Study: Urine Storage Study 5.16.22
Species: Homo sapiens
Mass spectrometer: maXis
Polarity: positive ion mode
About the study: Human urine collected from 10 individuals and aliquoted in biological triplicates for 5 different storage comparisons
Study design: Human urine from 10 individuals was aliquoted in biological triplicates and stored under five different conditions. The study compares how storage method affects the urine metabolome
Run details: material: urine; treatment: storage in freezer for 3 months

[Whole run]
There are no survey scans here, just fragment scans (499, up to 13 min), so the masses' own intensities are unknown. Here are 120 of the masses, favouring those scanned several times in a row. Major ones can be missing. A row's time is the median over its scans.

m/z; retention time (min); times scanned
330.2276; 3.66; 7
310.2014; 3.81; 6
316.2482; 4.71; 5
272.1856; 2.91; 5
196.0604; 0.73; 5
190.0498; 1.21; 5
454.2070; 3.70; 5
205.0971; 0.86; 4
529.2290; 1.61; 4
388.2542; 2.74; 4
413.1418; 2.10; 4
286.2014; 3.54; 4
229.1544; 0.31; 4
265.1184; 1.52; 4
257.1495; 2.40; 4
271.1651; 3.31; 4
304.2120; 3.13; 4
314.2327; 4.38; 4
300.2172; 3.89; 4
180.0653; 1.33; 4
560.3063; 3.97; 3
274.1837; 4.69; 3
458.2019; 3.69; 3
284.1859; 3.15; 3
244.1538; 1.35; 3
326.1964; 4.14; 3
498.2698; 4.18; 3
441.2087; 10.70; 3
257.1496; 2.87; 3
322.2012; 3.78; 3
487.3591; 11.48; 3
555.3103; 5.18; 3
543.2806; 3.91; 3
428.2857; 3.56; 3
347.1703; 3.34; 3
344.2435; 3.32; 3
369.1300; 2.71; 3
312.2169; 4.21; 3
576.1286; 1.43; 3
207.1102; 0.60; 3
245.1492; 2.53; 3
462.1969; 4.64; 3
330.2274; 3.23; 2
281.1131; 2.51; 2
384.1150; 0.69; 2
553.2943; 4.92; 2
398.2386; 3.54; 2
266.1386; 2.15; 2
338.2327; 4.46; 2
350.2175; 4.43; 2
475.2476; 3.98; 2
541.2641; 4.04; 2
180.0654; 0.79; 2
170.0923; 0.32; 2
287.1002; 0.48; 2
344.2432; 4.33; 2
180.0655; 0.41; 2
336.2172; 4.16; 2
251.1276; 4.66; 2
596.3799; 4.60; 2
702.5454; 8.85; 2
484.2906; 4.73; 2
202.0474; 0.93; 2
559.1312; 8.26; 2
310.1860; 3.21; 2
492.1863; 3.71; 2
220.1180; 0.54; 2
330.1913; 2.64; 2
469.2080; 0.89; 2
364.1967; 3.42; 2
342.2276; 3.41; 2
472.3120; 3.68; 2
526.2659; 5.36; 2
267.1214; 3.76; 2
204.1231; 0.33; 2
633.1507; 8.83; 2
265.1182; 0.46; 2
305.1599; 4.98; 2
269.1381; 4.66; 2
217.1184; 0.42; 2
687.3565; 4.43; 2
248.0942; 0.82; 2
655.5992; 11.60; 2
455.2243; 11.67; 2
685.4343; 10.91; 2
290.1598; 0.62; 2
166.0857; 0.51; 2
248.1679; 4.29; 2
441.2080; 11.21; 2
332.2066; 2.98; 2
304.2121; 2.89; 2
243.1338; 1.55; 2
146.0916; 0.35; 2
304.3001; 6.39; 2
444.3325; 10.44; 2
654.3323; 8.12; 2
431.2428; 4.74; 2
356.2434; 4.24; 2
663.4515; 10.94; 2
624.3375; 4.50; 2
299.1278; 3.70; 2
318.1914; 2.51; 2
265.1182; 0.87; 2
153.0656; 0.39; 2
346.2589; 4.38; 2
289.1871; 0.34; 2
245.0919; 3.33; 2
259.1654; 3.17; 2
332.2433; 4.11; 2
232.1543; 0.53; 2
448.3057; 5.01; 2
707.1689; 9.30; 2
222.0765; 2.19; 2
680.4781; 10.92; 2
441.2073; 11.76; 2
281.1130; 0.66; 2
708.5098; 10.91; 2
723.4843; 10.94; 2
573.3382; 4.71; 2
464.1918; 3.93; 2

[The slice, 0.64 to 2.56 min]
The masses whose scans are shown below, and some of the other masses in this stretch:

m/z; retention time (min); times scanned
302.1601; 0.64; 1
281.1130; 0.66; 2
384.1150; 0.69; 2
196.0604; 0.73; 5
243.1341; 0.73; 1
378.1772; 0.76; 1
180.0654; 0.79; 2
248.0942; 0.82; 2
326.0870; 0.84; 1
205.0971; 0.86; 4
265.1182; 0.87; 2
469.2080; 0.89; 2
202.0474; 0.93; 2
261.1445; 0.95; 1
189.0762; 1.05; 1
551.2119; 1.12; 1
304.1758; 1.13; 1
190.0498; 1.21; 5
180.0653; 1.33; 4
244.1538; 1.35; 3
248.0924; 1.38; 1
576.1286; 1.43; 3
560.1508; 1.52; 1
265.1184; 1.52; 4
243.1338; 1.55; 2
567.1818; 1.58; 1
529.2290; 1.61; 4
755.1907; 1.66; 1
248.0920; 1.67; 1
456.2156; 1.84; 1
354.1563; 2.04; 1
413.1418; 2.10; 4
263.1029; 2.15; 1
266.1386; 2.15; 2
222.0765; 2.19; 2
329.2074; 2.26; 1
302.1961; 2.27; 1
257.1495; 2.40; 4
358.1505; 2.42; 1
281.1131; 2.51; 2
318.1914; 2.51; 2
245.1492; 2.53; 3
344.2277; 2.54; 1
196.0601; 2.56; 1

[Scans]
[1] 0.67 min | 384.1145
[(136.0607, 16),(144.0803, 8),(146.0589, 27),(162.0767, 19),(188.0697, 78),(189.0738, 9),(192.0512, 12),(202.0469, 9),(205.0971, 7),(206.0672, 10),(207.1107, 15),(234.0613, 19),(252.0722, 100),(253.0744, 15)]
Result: [M+H]+ of C14H17N5O8, probably S-N6-succinyladenosine, O=C(O)CC(Nc1ncnc2c1ncn2C1OC(CO)C(O)C1O)C(=O)O. (p = 0.87).
Assigned peaks:
- 144.0803 C10H10N+
- 146.0589 C9H8NO+
- 188.0697 C11H10NO2+ (loss of C3H8N4O6)
- 192.0512 C7H6N5O2+ (loss of C7H12O6)
- 205.0971 C11H13N2O2+ (loss of C3H5N3O6)
- 206.0672 C8H8N5O2+ (loss of C6H10O6)
- 252.0722 C9H10N5O4+ (loss of C5H8O4)
Ranked candidates for C14H17N5O8 [M+H]+:
- S-N6-succinyladenosine, O=C(O)CC(Nc1ncnc2c1ncn2C1OC(CO)C(O)C1O)C(=O)O (0.87)
- not listed (0.13)

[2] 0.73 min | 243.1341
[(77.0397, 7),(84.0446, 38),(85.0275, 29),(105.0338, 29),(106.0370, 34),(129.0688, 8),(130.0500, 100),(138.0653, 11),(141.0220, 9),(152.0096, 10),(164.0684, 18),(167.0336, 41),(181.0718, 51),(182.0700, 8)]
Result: Ion formula probably C11H19N2O4+. (p = 0.59).
Assigned peaks:
- 84.0446 C4H6NO+ (loss of C7H13NO3)
- 85.0275 C4H5O2+ (loss of C7H14N2O2)
- 105.0338 C7H5O+
- 129.0688 C10H9+
- 130.0500 C5H8NO3+ (loss of C6H11NO)

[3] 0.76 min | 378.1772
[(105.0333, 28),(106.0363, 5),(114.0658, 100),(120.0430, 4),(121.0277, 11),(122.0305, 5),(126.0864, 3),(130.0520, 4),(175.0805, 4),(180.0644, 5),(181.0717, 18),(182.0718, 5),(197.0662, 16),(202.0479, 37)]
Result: Small ions: 114.0658 C4H8N3O+. Ranked ion formulas (unconfirmed): C17H24N5O5+, score 0.25.

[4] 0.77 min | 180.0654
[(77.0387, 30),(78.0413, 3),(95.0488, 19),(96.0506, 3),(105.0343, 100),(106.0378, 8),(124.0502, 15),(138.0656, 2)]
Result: Ion formula probably C9H10NO3+. The call may need more than this one scan.

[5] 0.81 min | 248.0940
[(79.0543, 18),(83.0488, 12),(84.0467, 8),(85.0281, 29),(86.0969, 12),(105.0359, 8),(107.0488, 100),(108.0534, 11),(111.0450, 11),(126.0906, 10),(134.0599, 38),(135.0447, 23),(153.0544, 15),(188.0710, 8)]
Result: Ion formula probably C10H18NO4S+. A better scan would help confirm this. (p = 0.72).
Assigned peaks:
- 79.0543 C6H7+ (loss of C4H11NO4S)
- 83.0488 C5H7O+ (loss of C5H11NO3S)
- 85.0281 C4H5O2+ (loss of C6H13NO2S)
- 105.0359 C4H9OS+ (loss of C6H9NO3)
- 107.0488 C7H7O+
- 135.0447 C8H7O2+
- 153.0544 C8H9O3+

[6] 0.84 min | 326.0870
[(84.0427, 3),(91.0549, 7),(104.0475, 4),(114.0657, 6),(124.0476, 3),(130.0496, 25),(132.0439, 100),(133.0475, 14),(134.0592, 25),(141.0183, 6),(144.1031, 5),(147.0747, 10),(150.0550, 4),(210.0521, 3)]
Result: Ion C14H16NO8+, likely [M+H]+ of C14H15NO8; structure open. (p = 0.89).
Assigned peaks:
- 91.0549 C7H7+
- 130.0496 C5H8NO3+ (loss of C9H8O5)
- 132.0439 C8H6NO+ (loss of C6H10O7)
- 134.0592 C8H8NO+ (loss of C6H8O7)
- 141.0183 C6H5O4+ (loss of C8H11NO4)
- 150.0550 C8H8NO2+ (loss of C6H8O6)
Ranked candidates for C14H15NO8 [M+H]+:
- O=C1Nc2ccccc2C1OC1OC(C(=O)O)C(O)C(O)C1O (in silico) (0.20)
- Dihyroxy-1H-indole glucuronide I, O=C(O)C1OC(Oc2cc3[nH]ccc3cc2O)C(O)C(O)C1O (0.04)
- not listed (0.76)

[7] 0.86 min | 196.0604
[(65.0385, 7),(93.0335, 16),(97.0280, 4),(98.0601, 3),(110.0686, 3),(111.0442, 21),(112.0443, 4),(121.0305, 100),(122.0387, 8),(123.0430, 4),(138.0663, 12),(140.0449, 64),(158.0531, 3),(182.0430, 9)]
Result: Ion formula C9H10NO4+; adduct and structure open. A better scan would help confirm this. Some main peaks are unassigned, so the spectrum may be mixed.

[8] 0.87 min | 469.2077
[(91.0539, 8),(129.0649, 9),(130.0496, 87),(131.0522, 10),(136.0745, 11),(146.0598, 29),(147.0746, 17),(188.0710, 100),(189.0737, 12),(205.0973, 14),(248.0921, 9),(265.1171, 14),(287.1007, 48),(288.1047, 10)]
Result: Ion formula probably C24H29N4O6+. (p = 0.74). Likely class: Carboxylic acids and derivatives. A better scan would help confirm this.
Assigned peaks:
- 91.0539 C7H7+
- 129.0649 C5H9N2O2+
- 130.0496 C5H8NO3+
- 146.0598 C9H8NO+
- 188.0710 C11H10NO2+
- 205.0973 C11H13N2O2+
- 248.0921 C13H14NO4+
- 265.1171 C13H17N2O4+

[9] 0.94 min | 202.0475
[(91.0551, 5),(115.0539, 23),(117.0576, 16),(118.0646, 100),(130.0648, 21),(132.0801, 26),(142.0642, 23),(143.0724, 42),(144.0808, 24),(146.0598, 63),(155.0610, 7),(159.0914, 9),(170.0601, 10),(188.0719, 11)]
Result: Ion formula probably C9H9NNaO3+. Possibly formed in the source. (p = 0.80).
Assigned peaks:
- 115.0539 C9H7+ (loss of H2NNaO3)
- 117.0576 C8H7N+•
- 118.0646 C8H8N+ (loss of CHNaO3)

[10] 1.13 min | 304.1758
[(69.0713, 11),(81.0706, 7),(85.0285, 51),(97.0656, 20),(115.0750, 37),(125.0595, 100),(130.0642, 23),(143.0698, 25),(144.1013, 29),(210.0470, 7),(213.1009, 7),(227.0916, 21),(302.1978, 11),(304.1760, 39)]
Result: Level 3: CAR 7:1;O2 | C14H25NO6 | [M+H]+. Only the carbons, unsaturation and extra oxygens of the chain are known.
Assigned peaks:
- 81.0706 C6H9+
- 85.0285 C4H5O2+
- 97.0656 C6H9O+
- 115.0750 C6H11O2+ (loss of C8H15NO4)
- 125.0595 C7H9O2+ (loss of C7H17NO4)
- 130.0642 C9H8N+
- 143.0698 C7H11O3+ (loss of C7H15NO3)
- 144.1013 C7H14NO2+ (loss of C7H12O4)
- 227.0916 C11H15O5+
- 304.1760 precursor

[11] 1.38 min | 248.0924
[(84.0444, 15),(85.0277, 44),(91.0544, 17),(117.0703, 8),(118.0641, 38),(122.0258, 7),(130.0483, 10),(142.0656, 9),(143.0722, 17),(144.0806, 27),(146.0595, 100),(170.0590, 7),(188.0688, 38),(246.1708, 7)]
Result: Ion C13H14NO4+, likely [M+H]+ of C13H13NO4; structure open. (p = 0.81).
Assigned peaks:
- 84.0444 C4H6NO+ (loss of C9H8O3)
- 85.0277 C4H5O2+ (loss of C9H9NO2)
- 91.0544 C7H7+ (loss of C6H7NO4)
- 117.0703 C9H9+ (loss of C4H5NO4)
- 118.0641 C8H8N+ (loss of C5H6O4)
- 142.0656 C10H8N+ (loss of C3H6O4)
- 143.0722 C10H9N+•
- 144.0806 C10H10N+ (loss of C3H4O4)
- 146.0595 C9H8NO+ (loss of C4H6O3)
- 170.0590 C11H8NO+ (loss of C2H6O3)

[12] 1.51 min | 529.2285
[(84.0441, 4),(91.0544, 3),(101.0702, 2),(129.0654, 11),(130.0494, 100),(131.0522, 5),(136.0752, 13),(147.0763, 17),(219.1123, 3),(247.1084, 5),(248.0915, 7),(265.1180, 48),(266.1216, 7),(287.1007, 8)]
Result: Ion formula C26H33N4O8+; adduct and structure open. (p = 1.00). Likely class: Carboxylic acids and derivatives.
Assigned peaks:
- 84.0441 C4H6NO+
- 129.0654 C5H9N2O2+
- 130.0494 C5H8NO3+
- 136.0752 C8H10NO+
- 147.0763 C5H11N2O3+
- 248.0915 C13H14NO4+
- 265.1180 C13H17N2O4+

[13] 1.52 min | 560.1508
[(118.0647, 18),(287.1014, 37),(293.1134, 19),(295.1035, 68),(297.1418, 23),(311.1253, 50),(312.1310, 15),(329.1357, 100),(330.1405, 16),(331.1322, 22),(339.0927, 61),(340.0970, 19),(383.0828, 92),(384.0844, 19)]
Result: Small ions: 118.0647 C8H8N+. Ranked ion formulas (unconfirmed): C25H26N3O12+, score 0.31.

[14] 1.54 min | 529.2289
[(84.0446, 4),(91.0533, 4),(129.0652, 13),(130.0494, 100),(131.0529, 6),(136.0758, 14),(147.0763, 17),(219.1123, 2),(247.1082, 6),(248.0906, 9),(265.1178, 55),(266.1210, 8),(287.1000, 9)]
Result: Ion formula C26H33N4O8+; adduct and structure open. (p = 1.00). Likely class: Carboxylic acids and derivatives.
Assigned peaks:
- 91.0533 C7H7+
- 129.0652 C5H9N2O2+
- 130.0494 C5H8NO3+
- 136.0758 C8H10NO+
- 147.0763 C5H11N2O3+
- 247.1082 C13H15N2O3+
- 248.0906 C13H14NO4+
- 265.1178 C13H17N2O4+

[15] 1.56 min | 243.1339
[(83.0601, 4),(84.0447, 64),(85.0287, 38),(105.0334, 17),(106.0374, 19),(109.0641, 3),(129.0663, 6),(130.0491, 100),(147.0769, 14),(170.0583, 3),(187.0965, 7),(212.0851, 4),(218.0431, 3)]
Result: Ion C11H19N2O4+, likely [M+H]+ of C11H18N2O4; structure open. (p = 0.96). Likely class: Carboxylic acids and derivatives.
Assigned peaks:
- 84.0447 C4H6NO+ (loss of C7H13NO3)
- 85.0287 C4H5O2+ (loss of C7H14N2O2)
- 105.0334 C7H5O+
- 129.0663 C5H9N2O2+ (loss of C6H10O2)
- 130.0491 C5H8NO3+ (loss of C6H11NO)
- 147.0769 C5H11N2O3+ (loss of C6H8O)
- 187.0965 C9H15O4+ (loss of C2H4N2)
Ranked candidates for C11H18N2O4 [M+H]+:
- 5-amino-2-(hex-2-enoylamino)-5-oxopentanoic acid, CCCC=CC(=O)NC(CCC(N)=O)C(=O)O (in silico) (0.19)
- not listed (0.81)

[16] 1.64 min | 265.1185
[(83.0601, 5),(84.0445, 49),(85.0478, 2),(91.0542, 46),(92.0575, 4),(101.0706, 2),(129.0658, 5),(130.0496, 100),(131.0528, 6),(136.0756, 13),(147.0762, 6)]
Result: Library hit: Phenylacetylglutamine; C13H16N2O4; [M+H]+; NC(=O)CCC(NC(=O)Cc1ccccc1)C(=O)O.
Assigned peaks:
- 83.0601 C4H7N2+ (loss of C9H10O4)
- 84.0445 C4H6NO+ (loss of C9H11NO3)
- 91.0542 C7H7+ benzyl/tropylium
- 101.0706 C4H9N2O+ (loss of C9H8O3)
- 129.0658 C5H9N2O2+ (loss of C8H8O2)
- 130.0496 C5H8NO3+ (loss of C8H9NO)
- 136.0756 C8H10NO+ (loss of C5H7NO3)
- 147.0762 C5H11N2O3+ (loss of C8H6O)

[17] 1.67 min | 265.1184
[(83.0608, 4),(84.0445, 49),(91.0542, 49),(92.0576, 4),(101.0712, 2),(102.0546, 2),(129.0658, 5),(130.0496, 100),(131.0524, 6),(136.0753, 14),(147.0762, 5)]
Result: Neutral formula C13H16N2O4 ([M+H]+); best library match Phenylacetylglutamine, SMILES NC(=O)CCC(NC(=O)Cc1ccccc1)C(=O)O.
Assigned peaks:
- 83.0608 C4H7N2+ (loss of C9H10O4)
- 84.0445 C4H6NO+ (loss of C9H11NO3)
- 91.0542 C7H7+ benzyl/tropylium
- 101.0712 C4H9N2O+ (loss of C9H8O3)
- 102.0546 C4H8NO2+ (loss of C9H9NO2)
- 129.0658 C5H9N2O2+ (loss of C8H8O2)
- 130.0496 C5H8NO3+ (loss of C8H9NO)
- 136.0753 C8H10NO+ (loss of C5H7NO3)
- 147.0762 C5H11N2O3+ (loss of C8H6O)

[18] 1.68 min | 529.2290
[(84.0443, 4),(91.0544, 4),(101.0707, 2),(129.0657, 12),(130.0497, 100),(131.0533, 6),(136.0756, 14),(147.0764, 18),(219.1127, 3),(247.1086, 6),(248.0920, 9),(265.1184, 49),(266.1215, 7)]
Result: Ion formula C26H33N4O8+; adduct and structure open. (p = 1.00). Likely class: Carboxylic acids and derivatives.
Assigned peaks:
- 84.0443 C4H6NO+
- 91.0544 C7H7+
- 129.0657 C5H9N2O2+
- 130.0497 C5H8NO3+
- 136.0756 C8H10NO+
- 147.0764 C5H11N2O3+
- 248.0920 C13H14NO4+
- 265.1184 C13H17N2O4+

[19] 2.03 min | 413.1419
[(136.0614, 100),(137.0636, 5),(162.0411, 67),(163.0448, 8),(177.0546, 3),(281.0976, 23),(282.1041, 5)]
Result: [M+H]+, C15H20N6O8, CC(O)C(NC(=O)Nc1ncnc2c1ncn2C1OC(CO)C(O)C1O)C(=O)O, N6-Threonylcarbamoyladenosine [level 2].
Assigned peaks:
- 136.0614 C5H6N5+ protonated adenine
- 162.0411 C6H4N5O+
- 282.1041 C7H16N5O7+ (loss of C8H5NO)

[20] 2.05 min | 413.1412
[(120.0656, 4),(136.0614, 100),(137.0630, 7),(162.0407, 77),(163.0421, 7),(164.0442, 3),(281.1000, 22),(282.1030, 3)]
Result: Putatively N6-Threonylcarbamoyladenosine (C15H20N6O8, [M+H]+): CC(O)C(NC(=O)Nc1ncnc2c1ncn2C1OC(CO)C(O)C1O)C(=O)O Isomers are not excluded.
Assigned peaks:
- 120.0656 C4H10NO3+
- 136.0614 C5H6N5+ protonated adenine
- 162.0407 C6H4N5O+
- 281.1000 C12H15N3O5+•

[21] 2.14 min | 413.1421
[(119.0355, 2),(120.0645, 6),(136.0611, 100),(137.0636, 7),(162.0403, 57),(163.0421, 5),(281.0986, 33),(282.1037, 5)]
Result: [M+H]+, C15H20N6O8, CC(O)C(NC(=O)Nc1ncnc2c1ncn2C1OC(CO)C(O)C1O)C(=O)O, N6-Threonylcarbamoyladenosine [level 2]. Compound class: Nucleosides, nucleotides, and analogues > Purine nucleosides.
Assigned peaks:
- 119.0355 C5H3N4+
- 120.0645 C4H10NO3+
- 281.0986 C10H13N6O4+ (loss of C5H8O4)

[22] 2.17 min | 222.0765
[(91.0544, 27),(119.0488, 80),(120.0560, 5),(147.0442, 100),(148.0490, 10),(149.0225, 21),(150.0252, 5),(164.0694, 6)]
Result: Ion formula C11H12NO4+; adduct and structure open. (p = 1.00).
Assigned peaks:
- 91.0544 C7H7+ (loss of C4H5NO4)
- 119.0488 C8H7O+ (loss of C3H5NO3)
- 147.0442 C9H7O2+ (loss of C2H5NO2)
- 149.0225 C8H5O3+ (loss of C3H7NO)
- 164.0694 C9H10NO2+ (loss of C2H2O2)

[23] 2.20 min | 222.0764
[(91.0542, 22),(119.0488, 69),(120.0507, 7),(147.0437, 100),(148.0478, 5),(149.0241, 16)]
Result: Ion formula C11H12NO4+; adduct and structure open. (p = 1.00).
Assigned peaks:
- 91.0542 C7H7+ (loss of C4H5NO4)
- 119.0488 C8H7O+ (loss of C3H5NO3)
- 147.0437 C9H7O2+ (loss of C2H5NO2)

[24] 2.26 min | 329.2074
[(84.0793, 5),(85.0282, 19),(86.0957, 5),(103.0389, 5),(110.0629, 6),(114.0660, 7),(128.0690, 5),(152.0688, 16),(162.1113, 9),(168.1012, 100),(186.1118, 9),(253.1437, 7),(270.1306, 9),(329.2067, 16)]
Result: Ion C16H29N2O5+, likely [M+H]+ of C16H28N2O5; structure open. (p = 0.79).
Assigned peaks:
- 85.0282 C4H5O2+
- 86.0957 C5H12N+
- 103.0389 C4H7O3+
- 162.1113 C7H16NO3+ (loss of C9H13NO2)
- 168.1012 C9H14NO2+ (loss of C7H15NO3)
- 186.1118 C9H16NO3+ (loss of C7H13NO2)
- 253.1437 C14H21O4+ (loss of C2H8N2O)
- 329.2067 precursor
Ranked candidates for C16H28N2O5 [M+H]+:
- C[N+](C)(C)CC(CC(=O)[O-])OC(=O)CCC(=O)N1CCCCC1 (in silico) (0.18)
- not listed (0.82)

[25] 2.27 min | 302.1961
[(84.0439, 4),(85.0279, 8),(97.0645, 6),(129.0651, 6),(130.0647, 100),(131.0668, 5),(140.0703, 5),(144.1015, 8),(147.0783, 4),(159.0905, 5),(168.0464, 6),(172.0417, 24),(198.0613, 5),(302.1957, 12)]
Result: Ion formula probably C15H28NO5+. (p = 0.59). Likely class: Fatty Acyls.
Assigned peaks:
- 84.0439 C4H6NO+
- 85.0279 C4H5O2+
- 97.0645 C6H9O+
- 130.0647 C9H8N+
- 140.0703 C7H10NO2+ (loss of C8H18O3)
- 144.1015 C7H14NO2+ (loss of C8H14O3)
- 302.1957 precursor

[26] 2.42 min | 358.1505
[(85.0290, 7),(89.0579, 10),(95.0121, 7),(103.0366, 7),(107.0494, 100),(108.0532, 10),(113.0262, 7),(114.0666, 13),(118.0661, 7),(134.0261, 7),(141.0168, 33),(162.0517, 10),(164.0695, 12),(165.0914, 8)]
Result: Small ions: 107.0494 C7H7O+, 95.0121 C5H3O2+.

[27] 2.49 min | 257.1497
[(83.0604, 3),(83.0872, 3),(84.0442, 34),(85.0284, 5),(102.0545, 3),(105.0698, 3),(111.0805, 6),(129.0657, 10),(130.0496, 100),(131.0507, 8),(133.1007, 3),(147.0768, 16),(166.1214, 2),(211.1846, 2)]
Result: Ion C12H21N2O4+, likely [M+H]+ of C12H20N2O4; structure open. (p = 0.71). Likely class: Carboxylic acids and derivatives.
Assigned peaks:
- 84.0442 C4H6NO+ (loss of C8H15NO3)
- 85.0284 C4H5O2+ (loss of C8H16N2O2)
- 111.0805 C7H11O+ (loss of C5H10N2O3)
- 129.0657 C5H9N2O2+ (loss of C7H12O2)
- 130.0496 C5H8NO3+ (loss of C7H13NO)
- 147.0768 C5H11N2O3+ (loss of C7H10O)
Ranked candidates for C12H20N2O4 [M+H]+:
- N(2)-[(2E)-3-methylhex-2-enoyl]-glutamine, CCCC(C)=CC(=O)NC(CCC(N)=O)C(=O)O (0.17)
- 5-amino-2-(hept-2-enoylamino)-5-oxopentanoic acid, CCCCC=CC(=O)NC(CCC(N)=O)C(=O)O (in silico) (0.06)
- not listed (0.77)

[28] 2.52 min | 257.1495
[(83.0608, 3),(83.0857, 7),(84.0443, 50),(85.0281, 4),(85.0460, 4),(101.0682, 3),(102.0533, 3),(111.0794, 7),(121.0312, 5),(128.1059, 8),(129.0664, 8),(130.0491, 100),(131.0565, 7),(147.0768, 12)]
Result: Ion C12H21N2O4+, likely [M+H]+ of C12H20N2O4; structure open. (p = 0.72). Likely class: Carboxylic acids and derivatives.
Assigned peaks:
- 83.0857 C6H11+ (loss of C6H10N2O4)
- 84.0443 C4H6NO+ (loss of C8H15NO3)
- 111.0794 C7H11O+ (loss of C5H10N2O3)
- 128.1059 C7H14NO+ (loss of C5H7NO3)
- 129.0664 C5H9N2O2+ (loss of C7H12O2)
- 130.0491 C5H8NO3+ (loss of C7H13NO)
- 147.0768 C5H11N2O3+ (loss of C7H10O)
Ranked candidates for C12H20N2O4 [M+H]+:
- N(2)-[(2E)-3-methylhex-2-enoyl]-glutamine, CCCC(C)=CC(=O)NC(CCC(N)=O)C(=O)O (0.17)
- 5-amino-2-(hept-2-enoylamino)-5-oxopentanoic acid, CCCCC=CC(=O)NC(CCC(N)=O)C(=O)O (in silico) (0.06)
- not listed (0.77)

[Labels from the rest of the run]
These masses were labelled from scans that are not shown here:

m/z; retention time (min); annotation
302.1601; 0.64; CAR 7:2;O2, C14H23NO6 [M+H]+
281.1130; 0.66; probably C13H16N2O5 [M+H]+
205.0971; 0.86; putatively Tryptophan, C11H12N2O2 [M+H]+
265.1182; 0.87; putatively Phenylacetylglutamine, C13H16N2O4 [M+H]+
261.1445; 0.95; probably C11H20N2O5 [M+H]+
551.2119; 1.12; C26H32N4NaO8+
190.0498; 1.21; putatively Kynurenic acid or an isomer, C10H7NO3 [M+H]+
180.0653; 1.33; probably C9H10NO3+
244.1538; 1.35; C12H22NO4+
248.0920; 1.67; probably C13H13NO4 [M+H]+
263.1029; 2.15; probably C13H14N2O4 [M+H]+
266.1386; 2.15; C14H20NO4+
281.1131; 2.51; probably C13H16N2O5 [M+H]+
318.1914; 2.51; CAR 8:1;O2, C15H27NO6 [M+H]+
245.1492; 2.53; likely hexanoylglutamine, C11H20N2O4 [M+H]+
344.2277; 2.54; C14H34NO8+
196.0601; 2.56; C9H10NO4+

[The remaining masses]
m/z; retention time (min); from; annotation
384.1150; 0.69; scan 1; likely S-N6-succinyladenosine, C14H17N5O8 [M+H]+
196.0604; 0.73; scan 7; probably C9H10NO4+ (the spectrum may be mixed)
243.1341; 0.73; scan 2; tentatively C11H19N2O4+
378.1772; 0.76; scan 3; unknown
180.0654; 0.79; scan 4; tentatively C9H10NO3+
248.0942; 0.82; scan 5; tentatively C10H18NO4S+
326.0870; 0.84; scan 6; probably C14H15NO8 [M+H]+
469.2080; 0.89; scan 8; tentatively C24H29N4O6+
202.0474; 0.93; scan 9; tentatively C9H9NNaO3+
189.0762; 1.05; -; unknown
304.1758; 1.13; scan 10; CAR 7:1;O2, C14H25NO6 [M+H]+
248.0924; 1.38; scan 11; probably C13H13NO4 [M+H]+
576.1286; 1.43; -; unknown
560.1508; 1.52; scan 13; unknown
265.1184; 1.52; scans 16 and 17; putatively Phenylacetylglutamine, C13H16N2O4 [M+H]+
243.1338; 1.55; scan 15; probably C11H18N2O4 [M+H]+
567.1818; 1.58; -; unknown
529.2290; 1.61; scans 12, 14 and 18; C26H33N4O8+
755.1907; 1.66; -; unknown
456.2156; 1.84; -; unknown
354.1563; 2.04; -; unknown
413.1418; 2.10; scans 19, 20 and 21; putatively N6-Threonylcarbamoyladenosine, C15H20N6O8 [M+H]+
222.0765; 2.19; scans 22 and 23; C11H12NO4+
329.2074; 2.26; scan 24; probably C16H28N2O5 [M+H]+
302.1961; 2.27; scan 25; tentatively C15H28NO5+
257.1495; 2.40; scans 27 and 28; probably C12H20N2O4 [M+H]+
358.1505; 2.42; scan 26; unknown